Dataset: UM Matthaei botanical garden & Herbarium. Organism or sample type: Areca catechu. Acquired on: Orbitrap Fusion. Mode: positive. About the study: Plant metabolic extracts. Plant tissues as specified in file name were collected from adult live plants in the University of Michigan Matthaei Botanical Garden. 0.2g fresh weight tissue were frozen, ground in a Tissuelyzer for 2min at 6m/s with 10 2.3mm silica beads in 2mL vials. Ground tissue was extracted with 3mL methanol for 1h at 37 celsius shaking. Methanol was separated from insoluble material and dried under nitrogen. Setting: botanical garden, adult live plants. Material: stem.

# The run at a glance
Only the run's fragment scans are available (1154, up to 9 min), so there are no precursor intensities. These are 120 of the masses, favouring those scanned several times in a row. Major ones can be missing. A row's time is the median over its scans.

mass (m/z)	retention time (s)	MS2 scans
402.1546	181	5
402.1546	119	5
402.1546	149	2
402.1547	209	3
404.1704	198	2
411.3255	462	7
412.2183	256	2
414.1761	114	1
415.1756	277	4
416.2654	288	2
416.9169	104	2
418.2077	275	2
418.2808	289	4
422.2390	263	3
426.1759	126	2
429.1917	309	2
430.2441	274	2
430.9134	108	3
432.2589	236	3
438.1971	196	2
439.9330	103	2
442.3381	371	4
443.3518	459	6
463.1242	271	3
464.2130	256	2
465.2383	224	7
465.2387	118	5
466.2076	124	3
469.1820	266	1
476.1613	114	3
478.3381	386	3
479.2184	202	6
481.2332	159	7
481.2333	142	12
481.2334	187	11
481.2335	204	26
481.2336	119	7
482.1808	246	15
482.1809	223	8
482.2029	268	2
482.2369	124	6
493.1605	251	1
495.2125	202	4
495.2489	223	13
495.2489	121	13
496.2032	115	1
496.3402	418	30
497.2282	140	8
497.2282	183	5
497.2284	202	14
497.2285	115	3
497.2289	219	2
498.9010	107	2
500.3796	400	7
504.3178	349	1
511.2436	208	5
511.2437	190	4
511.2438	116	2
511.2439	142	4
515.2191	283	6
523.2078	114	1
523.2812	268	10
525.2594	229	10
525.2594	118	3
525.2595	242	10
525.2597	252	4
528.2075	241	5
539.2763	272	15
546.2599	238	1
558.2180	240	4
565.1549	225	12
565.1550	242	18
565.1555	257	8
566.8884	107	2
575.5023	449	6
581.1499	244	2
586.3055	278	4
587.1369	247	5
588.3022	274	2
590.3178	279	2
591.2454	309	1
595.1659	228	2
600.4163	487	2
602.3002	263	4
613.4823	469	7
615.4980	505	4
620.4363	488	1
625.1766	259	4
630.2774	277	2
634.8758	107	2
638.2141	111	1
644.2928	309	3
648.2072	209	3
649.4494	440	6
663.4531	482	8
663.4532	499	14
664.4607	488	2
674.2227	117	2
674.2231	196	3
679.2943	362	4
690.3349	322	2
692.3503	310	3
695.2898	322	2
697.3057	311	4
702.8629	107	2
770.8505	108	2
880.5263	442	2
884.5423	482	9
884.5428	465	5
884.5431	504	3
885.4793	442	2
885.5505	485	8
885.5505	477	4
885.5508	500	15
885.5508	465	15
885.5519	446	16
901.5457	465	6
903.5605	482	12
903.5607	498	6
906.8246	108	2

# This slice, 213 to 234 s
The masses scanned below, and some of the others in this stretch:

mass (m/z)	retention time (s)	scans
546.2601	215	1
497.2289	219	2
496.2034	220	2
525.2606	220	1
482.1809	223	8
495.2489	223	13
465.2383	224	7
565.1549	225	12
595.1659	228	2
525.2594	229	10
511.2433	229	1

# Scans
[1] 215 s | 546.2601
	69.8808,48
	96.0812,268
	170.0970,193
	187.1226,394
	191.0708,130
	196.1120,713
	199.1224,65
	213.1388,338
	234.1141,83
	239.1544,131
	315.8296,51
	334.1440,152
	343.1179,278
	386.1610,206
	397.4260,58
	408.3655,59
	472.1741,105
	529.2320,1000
Formula candidates: C31H36N3O6+, score 0.71. If C31H36N3O6+: fragments: 529.2320 C31H33N2O6+, 472.1741 C28H26NO6+, 386.1610 C21H24NO6+, 343.1179 C19H19O6+, 334.1440 C21H20NO3+, 239.1544 C16H19N2+, 213.1388 C14H17N2+, 199.1224 C13H15N2+, 196.1120 C14H14N+, 191.0708 C11H11O3+, 187.1226 C12H15N2+, 170.0970 C12H12N+, 96.0812 C6H10N+. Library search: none.

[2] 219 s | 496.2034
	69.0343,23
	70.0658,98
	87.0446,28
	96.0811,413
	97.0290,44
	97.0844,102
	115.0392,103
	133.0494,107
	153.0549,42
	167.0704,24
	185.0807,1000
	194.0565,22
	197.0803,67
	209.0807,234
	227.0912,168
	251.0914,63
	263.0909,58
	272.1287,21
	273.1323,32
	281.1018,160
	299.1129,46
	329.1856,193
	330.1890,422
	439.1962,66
Composition C20H34NO13+; not identified further. Estimated probability 1.00.
Assigned peaks:
- 97.0290 C5H5O2+
- 115.0392 C5H7O3+
- 133.0494 C5H9O4+
- 153.0549 C8H9O3+
- 185.0807 C9H13O4+
- 197.0803 C10H13O4+
- 209.0807 C11H13O4+
- 227.0912 C11H15O5+
- 251.0914 C13H15O5+
- 263.0909 C14H15O5+
- 299.1129 C14H19O7+

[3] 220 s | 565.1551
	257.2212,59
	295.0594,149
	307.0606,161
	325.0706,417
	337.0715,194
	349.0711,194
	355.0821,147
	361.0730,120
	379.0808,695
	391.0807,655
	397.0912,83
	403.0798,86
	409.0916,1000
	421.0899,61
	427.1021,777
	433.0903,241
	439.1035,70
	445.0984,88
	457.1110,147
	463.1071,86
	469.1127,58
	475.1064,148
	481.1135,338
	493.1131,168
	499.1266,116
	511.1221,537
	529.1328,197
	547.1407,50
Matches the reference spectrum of Isoschaftoside. Formula C26H28O14, ion [M+H]+, structure O=c1cc(-c2ccc(O)cc2)oc2c(C3OC(CO)C(O)C(O)C3O)c(O)c(C3OCC(O)C(O)C3O)c(O)c12. Could also be Schaftoside (O=c1cc(-c2ccc(O)cc2)oc2c(C3OCC(O)C(O)C3O)c(O)c(C3OC(CO)C(O)C(O)C3O)c(O)c12). (Phenylpropanoids and polyketides > Flavonoids).
Assigned peaks:
- 295.0594 C17H11O5+
- 307.0606 C18H11O5+
- 325.0706 C18H13O6+
- 337.0715 C19H13O6+
- 355.0821 C19H15O7+
- 403.0798 C23H15O7+
- 427.1021 C22H19O9+
- 433.0903 C24H17O8+
- 439.1035 C23H19O9+
- 445.0984 C18H21O13+
- 463.1071 C18H23O14+
- 481.1135 C25H21O10+
- 493.1131 C26H21O10+
- 511.1221 C26H23O11+
- 529.1328 C26H25O12+

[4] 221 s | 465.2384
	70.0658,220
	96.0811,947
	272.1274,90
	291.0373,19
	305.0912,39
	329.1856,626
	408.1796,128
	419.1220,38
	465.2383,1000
Composition C27H33N2O5+; not identified further. Estimated probability 0.91.
Assigned peaks:
- 70.0658 C4H8N+
- 96.0811 C6H10N+
- 272.1274 C16H18NO3+
- 305.0912 C18H13N2O3+
- 329.1856 C19H25N2O3+
- 408.1796 C24H26NO5+
- 465.2383 C27H33N2O5+ (precursor)

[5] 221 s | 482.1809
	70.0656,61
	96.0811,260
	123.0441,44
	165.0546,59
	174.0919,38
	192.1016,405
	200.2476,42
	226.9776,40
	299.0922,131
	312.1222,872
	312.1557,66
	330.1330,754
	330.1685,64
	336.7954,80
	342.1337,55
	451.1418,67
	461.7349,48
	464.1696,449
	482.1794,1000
Composition C26H28NO8+; not identified further. Estimated probability 0.96. Likely class: Flavonoids.
Assigned peaks:
- 70.0656 C4H8N+
- 96.0811 C6H10N+
- 123.0441 C7H7O2+
- 165.0546 C9H9O3+
- 174.0919 C11H12NO+
- 192.1016 C11H14NO2+
- 299.0922 C17H15O5+
- 312.1222 C18H18NO4+
- 330.1330 C18H20NO5+
- 342.1337 C19H20NO5+
- 464.1696 C26H26NO7+
- 482.1794 C26H28NO8+ (precursor)

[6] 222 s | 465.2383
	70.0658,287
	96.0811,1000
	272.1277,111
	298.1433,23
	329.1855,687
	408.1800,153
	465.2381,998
Composition C27H33N2O5+; not identified further. Estimated probability 0.91.
Assigned peaks:
- 70.0658 C4H8N+
- 96.0811 C6H10N+
- 272.1277 C16H18NO3+
- 329.1855 C19H25N2O3+
- 408.1800 C24H26NO5+
- 465.2381 C27H33N2O5+ (precursor)

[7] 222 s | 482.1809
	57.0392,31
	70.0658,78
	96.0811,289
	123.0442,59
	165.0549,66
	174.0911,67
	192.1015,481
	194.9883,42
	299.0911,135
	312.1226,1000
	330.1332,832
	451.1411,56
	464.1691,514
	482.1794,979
Composition C26H28NO8+; not identified further. Estimated probability 0.96. Likely class: Flavonoids.
Assigned peaks:
- 70.0658 C4H8N+
- 96.0811 C6H10N+
- 123.0442 C7H7O2+
- 165.0549 C9H9O3+
- 174.0911 C11H12NO+
- 192.1015 C11H14NO2+
- 299.0911 C17H15O5+
- 312.1226 C18H18NO4+
- 330.1332 C18H20NO5+
- 464.1691 C26H26NO7+
- 482.1794 C26H28NO8+ (precursor)

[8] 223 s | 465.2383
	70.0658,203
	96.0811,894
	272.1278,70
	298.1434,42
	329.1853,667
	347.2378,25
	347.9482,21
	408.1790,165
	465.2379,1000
Composition C27H33N2O5+; not identified further. Estimated probability 0.91.
Assigned peaks:
- 70.0658 C4H8N+
- 96.0811 C6H10N+
- 272.1278 C16H18NO3+
- 298.1434 C18H20NO3+
- 329.1853 C19H25N2O3+
- 408.1790 C24H26NO5+
- 465.2379 C27H33N2O5+ (precursor)

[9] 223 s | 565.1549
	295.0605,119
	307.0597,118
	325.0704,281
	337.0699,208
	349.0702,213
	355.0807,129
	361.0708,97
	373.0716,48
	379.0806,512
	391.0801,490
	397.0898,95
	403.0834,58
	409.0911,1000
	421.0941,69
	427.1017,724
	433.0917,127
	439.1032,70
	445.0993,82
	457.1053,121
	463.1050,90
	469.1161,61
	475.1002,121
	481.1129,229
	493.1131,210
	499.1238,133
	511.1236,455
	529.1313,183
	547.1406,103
[M+H]+ of Isoschaftoside (C26H28O14); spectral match. O=c1cc(-c2ccc(O)cc2)oc2c(C3OC(CO)C(O)C(O)C3O)c(O)c(C3OCC(O)C(O)C3O)c(O)c12 The isomer Schaftoside (O=c1cc(-c2ccc(O)cc2)oc2c(C3OCC(O)C(O)C3O)c(O)c(C3OC(CO)C(O)C(O)C3O)c(O)c12) fits about as well. Compound class: Flavonoids.
Assigned peaks:
- 295.0605 C17H11O5+
- 307.0597 C18H11O5+
- 325.0704 C18H13O6+
- 337.0699 C19H13O6+
- 355.0807 C19H15O7+
- 427.1017 C22H19O9+
- 433.0917 C24H17O8+
- 439.1032 C23H19O9+
- 445.0993 C18H21O13+
- 481.1129 C25H21O10+
- 493.1131 C26H21O10+
- 499.1238 C25H23O11+
- 511.1236 C26H23O11+

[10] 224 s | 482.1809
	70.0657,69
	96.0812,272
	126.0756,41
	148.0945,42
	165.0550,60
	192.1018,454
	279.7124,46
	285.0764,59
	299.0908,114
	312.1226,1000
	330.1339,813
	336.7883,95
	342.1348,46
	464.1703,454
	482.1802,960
Composition C26H28NO8+; not identified further. Estimated probability 0.96. Likely class: Flavonoids.
Assigned peaks:
- 70.0657 C4H8N+
- 96.0812 C6H10N+
- 165.0550 C9H9O3+
- 192.1018 C11H14NO2+
- 285.0764 C16H13O5+
- 299.0908 C17H15O5+
- 312.1226 C18H18NO4+
- 330.1339 C18H20NO5+
- 342.1348 C19H20NO5+
- 464.1703 C26H26NO7+
- 482.1802 C26H28NO8+ (precursor)

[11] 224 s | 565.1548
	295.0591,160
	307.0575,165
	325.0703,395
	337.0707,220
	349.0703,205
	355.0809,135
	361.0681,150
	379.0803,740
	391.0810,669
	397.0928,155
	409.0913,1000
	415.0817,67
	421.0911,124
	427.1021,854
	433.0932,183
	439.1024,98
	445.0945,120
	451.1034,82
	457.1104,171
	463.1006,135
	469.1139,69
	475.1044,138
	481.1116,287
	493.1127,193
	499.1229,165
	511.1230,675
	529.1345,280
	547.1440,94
[M+H]+, C26H28O14, O=c1cc(-c2ccc(O)cc2)oc2c(C3OC(CO)C(O)C(O)C3O)c(O)c(C3OCC(O)C(O)C3O)c(O)c12, Isoschaftoside [level 2] Alternative with the same formula: Schaftoside (O=c1cc(-c2ccc(O)cc2)oc2c(C3OCC(O)C(O)C3O)c(O)c(C3OC(CO)C(O)C(O)C3O)c(O)c12). Belongs to Flavonoids.
Assigned peaks:
- 295.0591 C17H11O5+
- 325.0703 C18H13O6+
- 337.0707 C19H13O6+
- 355.0809 C19H15O7+
- 415.0817 C24H15O7+
- 421.0911 C23H17O8+
- 427.1021 C22H19O9+
- 433.0932 C24H17O8+
- 439.1024 C23H19O9+
- 463.1006 C25H19O9+
- 475.1044 C26H19O9+
- 481.1116 C25H21O10+
- 493.1127 C26H21O10+
- 499.1229 C25H23O11+
- 511.1230 C26H23O11+
- 529.1345 C26H25O12+

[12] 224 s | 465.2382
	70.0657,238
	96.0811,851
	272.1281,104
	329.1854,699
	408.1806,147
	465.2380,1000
Composition C27H33N2O5+; not identified further. Estimated probability 0.91.
Assigned peaks:
- 70.0657 C4H8N+
- 96.0811 C6H10N+
- 272.1281 C16H18NO3+
- 329.1854 C19H25N2O3+
- 408.1806 C24H26NO5+
- 465.2380 C27H33N2O5+ (precursor)

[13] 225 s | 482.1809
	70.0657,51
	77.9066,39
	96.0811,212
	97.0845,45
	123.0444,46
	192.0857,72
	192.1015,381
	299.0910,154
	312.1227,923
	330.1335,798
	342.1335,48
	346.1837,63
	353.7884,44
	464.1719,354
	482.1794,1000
Composition C26H28NO8+; not identified further. Estimated probability 0.96. Likely class: Flavonoids.
Assigned peaks:
- 70.0657 C4H8N+
- 96.0811 C6H10N+
- 123.0444 C7H7O2+
- 192.1015 C11H14NO2+
- 299.0910 C17H15O5+
- 312.1227 C18H18NO4+
- 330.1335 C18H20NO5+
- 342.1335 C19H20NO5+
- 464.1719 C26H26NO7+
- 482.1794 C26H28NO8+ (precursor)

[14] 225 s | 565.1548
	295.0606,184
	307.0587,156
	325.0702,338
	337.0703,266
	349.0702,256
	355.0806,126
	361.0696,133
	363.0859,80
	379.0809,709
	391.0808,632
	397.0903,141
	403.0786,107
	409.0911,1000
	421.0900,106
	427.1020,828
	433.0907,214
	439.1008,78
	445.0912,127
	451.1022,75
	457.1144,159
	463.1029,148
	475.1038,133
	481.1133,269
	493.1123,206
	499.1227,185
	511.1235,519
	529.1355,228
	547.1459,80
Putatively Isoschaftoside (C26H28O14, [M+H]+): O=c1cc(-c2ccc(O)cc2)oc2c(C3OC(CO)C(O)C(O)C3O)c(O)c(C3OCC(O)C(O)C3O)c(O)c12 Could also be Schaftoside (O=c1cc(-c2ccc(O)cc2)oc2c(C3OCC(O)C(O)C3O)c(O)c(C3OC(CO)C(O)C(O)C3O)c(O)c12). (Phenylpropanoids and polyketides > Flavonoids).
Assigned peaks:
- 295.0606 C17H11O5+
- 325.0702 C18H13O6+
- 337.0703 C19H13O6+
- 355.0806 C19H15O7+
- 397.0903 C21H17O8+
- 427.1020 C22H19O9+
- 433.0907 C24H17O8+
- 439.1008 C23H19O9+
- 451.1022 C24H19O9+
- 463.1029 C25H19O9+
- 475.1038 C26H19O9+
- 481.1133 C25H21O10+
- 493.1123 C26H21O10+
- 499.1227 C25H23O11+
- 511.1235 C26H23O11+
- 529.1355 C26H25O12+

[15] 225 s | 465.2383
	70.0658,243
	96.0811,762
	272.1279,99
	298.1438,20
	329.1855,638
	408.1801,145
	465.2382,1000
Composition C27H33N2O5+; not identified further. Estimated probability 0.91.
Assigned peaks:
- 70.0658 C4H8N+
- 96.0811 C6H10N+
- 272.1279 C16H18NO3+
- 329.1855 C19H25N2O3+
- 408.1801 C24H26NO5+
- 465.2382 C27H33N2O5+ (precursor)

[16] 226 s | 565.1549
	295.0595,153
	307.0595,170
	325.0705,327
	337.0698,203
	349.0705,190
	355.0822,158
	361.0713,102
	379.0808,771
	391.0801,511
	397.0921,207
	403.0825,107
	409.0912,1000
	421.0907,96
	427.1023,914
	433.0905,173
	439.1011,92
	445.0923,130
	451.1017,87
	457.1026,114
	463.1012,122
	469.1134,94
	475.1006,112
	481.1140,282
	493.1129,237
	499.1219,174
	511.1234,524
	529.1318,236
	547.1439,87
Neutral formula C26H28O14 ([M+H]+); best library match Isoschaftoside, SMILES O=c1cc(-c2ccc(O)cc2)oc2c(C3OC(CO)C(O)C(O)C3O)c(O)c(C3OCC(O)C(O)C3O)c(O)c12. The isomer Schaftoside (O=c1cc(-c2ccc(O)cc2)oc2c(C3OCC(O)C(O)C3O)c(O)c(C3OC(CO)C(O)C(O)C3O)c(O)c12) fits about as well. (Phenylpropanoids and polyketides / Flavonoids).
Assigned peaks:
- 295.0595 C17H11O5+
- 307.0595 C18H11O5+
- 325.0705 C18H13O6+
- 337.0698 C19H13O6+
- 355.0822 C19H15O7+
- 397.0921 C21H17O8+
- 403.0825 C23H15O7+
- 421.0907 C23H17O8+
- 427.1023 C22H19O9+
- 433.0905 C24H17O8+
- 439.1011 C23H19O9+
- 445.0923 C25H17O8+
- 451.1017 C24H19O9+
- 463.1012 C25H19O9+
- 469.1134 C24H21O10+
- 475.1006 C26H19O9+
- 481.1140 C25H21O10+
- 493.1129 C26H21O10+
- 499.1219 C25H23O11+
- 511.1234 C26H23O11+

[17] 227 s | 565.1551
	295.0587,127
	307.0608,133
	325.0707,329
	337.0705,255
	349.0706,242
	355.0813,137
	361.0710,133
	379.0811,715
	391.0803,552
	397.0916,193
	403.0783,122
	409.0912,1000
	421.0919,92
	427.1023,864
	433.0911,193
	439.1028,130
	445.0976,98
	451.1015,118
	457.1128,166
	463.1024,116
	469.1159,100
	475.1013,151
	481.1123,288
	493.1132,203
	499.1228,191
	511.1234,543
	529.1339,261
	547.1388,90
[M+H]+ of Isoschaftoside (C26H28O14); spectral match. O=c1cc(-c2ccc(O)cc2)oc2c(C3OC(CO)C(O)C(O)C3O)c(O)c(C3OCC(O)C(O)C3O)c(O)c12 Ambiguous: Schaftoside (O=c1cc(-c2ccc(O)cc2)oc2c(C3OCC(O)C(O)C3O)c(O)c(C3OC(CO)C(O)C(O)C3O)c(O)c12) fits too. (Flavonoids).
Assigned peaks:
- 307.0608 C18H11O5+
- 325.0707 C18H13O6+
- 337.0705 C19H13O6+
- 355.0813 C19H15O7+
- 397.0916 C21H17O8+
- 421.0919 C23H17O8+
- 427.1023 C22H19O9+
- 433.0911 C24H17O8+
- 439.1028 C23H19O9+
- 445.0976 C18H21O13+
- 451.1015 C24H19O9+
- 463.1024 C25H19O9+
- 475.1013 C26H19O9+
- 481.1123 C25H21O10+
- 493.1132 C26H21O10+
- 499.1228 C25H23O11+
- 511.1234 C26H23O11+
- 529.1339 C26H25O12+

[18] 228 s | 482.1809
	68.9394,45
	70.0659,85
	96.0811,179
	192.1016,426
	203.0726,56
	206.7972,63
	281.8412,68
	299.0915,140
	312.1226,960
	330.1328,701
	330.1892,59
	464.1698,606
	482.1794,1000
Composition C26H28NO8+; not identified further. Estimated probability 0.96. Likely class: Flavonoids.
Assigned peaks:
- 70.0659 C4H8N+
- 96.0811 C6H10N+
- 192.1016 C11H14NO2+
- 299.0915 C17H15O5+
- 312.1226 C18H18NO4+
- 330.1328 C18H20NO5+
- 464.1698 C26H26NO7+
- 482.1794 C26H28NO8+ (precursor)

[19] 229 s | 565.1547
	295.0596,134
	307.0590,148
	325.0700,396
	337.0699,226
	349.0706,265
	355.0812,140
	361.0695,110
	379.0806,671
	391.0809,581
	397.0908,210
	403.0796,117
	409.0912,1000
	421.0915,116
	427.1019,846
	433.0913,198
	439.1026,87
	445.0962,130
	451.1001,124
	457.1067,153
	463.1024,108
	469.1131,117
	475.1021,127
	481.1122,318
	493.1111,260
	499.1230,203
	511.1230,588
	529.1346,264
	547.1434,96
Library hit: Isoschaftoside; C26H28O14; [M+H]+; O=c1cc(-c2ccc(O)cc2)oc2c(C3OC(CO)C(O)C(O)C3O)c(O)c(C3OCC(O)C(O)C3O)c(O)c12. Could also be Schaftoside (O=c1cc(-c2ccc(O)cc2)oc2c(C3OCC(O)C(O)C3O)c(O)c(C3OC(CO)C(O)C(O)C3O)c(O)c12). Compound class: Phenylpropanoids and polyketides / Flavonoids.
Assigned peaks:
- 295.0596 C17H11O5+
- 307.0590 C18H11O5+
- 325.0700 C18H13O6+
- 337.0699 C19H13O6+
- 355.0812 C19H15O7+
- 397.0908 C21H17O8+
- 421.0915 C23H17O8+
- 427.1019 C22H19O9+
- 433.0913 C24H17O8+
- 439.1026 C23H19O9+
- 445.0962 C18H21O13+
- 463.1024 C25H19O9+
- 469.1131 C24H21O10+
- 475.1021 C26H19O9+
- 481.1122 C25H21O10+
- 493.1111 C26H21O10+
- 499.1230 C25H23O11+
- 511.1230 C26H23O11+
- 529.1346 C26H25O12+

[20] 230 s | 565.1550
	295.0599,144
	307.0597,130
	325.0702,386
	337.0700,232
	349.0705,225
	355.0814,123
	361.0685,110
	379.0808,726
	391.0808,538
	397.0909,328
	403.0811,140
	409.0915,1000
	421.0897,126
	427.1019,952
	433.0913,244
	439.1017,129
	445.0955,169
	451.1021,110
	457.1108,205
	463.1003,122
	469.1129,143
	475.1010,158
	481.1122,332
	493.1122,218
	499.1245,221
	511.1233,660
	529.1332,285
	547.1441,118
Putatively Isoschaftoside (C26H28O14, [M+H]+): O=c1cc(-c2ccc(O)cc2)oc2c(C3OC(CO)C(O)C(O)C3O)c(O)c(C3OCC(O)C(O)C3O)c(O)c12 Could also be Schaftoside (O=c1cc(-c2ccc(O)cc2)oc2c(C3OCC(O)C(O)C3O)c(O)c(C3OC(CO)C(O)C(O)C3O)c(O)c12). Class: Phenylpropanoids and polyketides / Flavonoids.
Assigned peaks:
- 295.0599 C17H11O5+
- 307.0597 C18H11O5+
- 325.0702 C18H13O6+
- 337.0700 C19H13O6+
- 355.0814 C19H15O7+
- 397.0909 C21H17O8+
- 403.0811 C23H15O7+
- 427.1019 C22H19O9+
- 433.0913 C24H17O8+
- 439.1017 C23H19O9+
- 451.1021 C24H19O9+
- 469.1129 C24H21O10+
- 475.1010 C26H19O9+
- 481.1122 C25H21O10+
- 493.1122 C26H21O10+
- 499.1245 C25H23O11+
- 511.1233 C26H23O11+
- 529.1332 C26H25O12+

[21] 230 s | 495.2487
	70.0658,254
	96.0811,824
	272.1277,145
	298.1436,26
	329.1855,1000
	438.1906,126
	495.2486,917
Best ion formula, uncertain: C28H35N2O6+. Estimated probability 0.77.
Assigned peaks:
- 70.0658 C4H8N+
- 96.0811 C6H10N+
- 272.1277 C16H18NO3+
- 329.1855 C19H25N2O3+
- 438.1906 C25H28NO6+
- 495.2486 C28H35N2O6+ (precursor)

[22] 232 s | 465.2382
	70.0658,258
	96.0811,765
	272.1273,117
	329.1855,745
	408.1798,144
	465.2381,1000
Composition C27H33N2O5+; not identified further. Estimated probability 0.91.
Assigned peaks:
- 70.0658 C4H8N+
- 96.0811 C6H10N+
- 272.1273 C16H18NO3+
- 329.1855 C19H25N2O3+
- 408.1798 C24H26NO5+
- 465.2381 C27H33N2O5+ (precursor)

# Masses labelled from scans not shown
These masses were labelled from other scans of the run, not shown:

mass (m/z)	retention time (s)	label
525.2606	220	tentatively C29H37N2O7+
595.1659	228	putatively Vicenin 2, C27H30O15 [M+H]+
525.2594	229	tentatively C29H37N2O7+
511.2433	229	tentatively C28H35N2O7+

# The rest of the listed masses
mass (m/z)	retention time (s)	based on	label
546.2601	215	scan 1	unassigned
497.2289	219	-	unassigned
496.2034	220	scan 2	C20H34NO13+
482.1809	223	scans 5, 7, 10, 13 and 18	C26H28NO8+
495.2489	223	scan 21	tentatively C28H35N2O6+
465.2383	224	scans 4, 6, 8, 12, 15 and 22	C27H33N2O5+
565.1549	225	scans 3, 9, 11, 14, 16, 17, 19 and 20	putatively Isoschaftoside or an isomer, C26H28O14 [M+H]+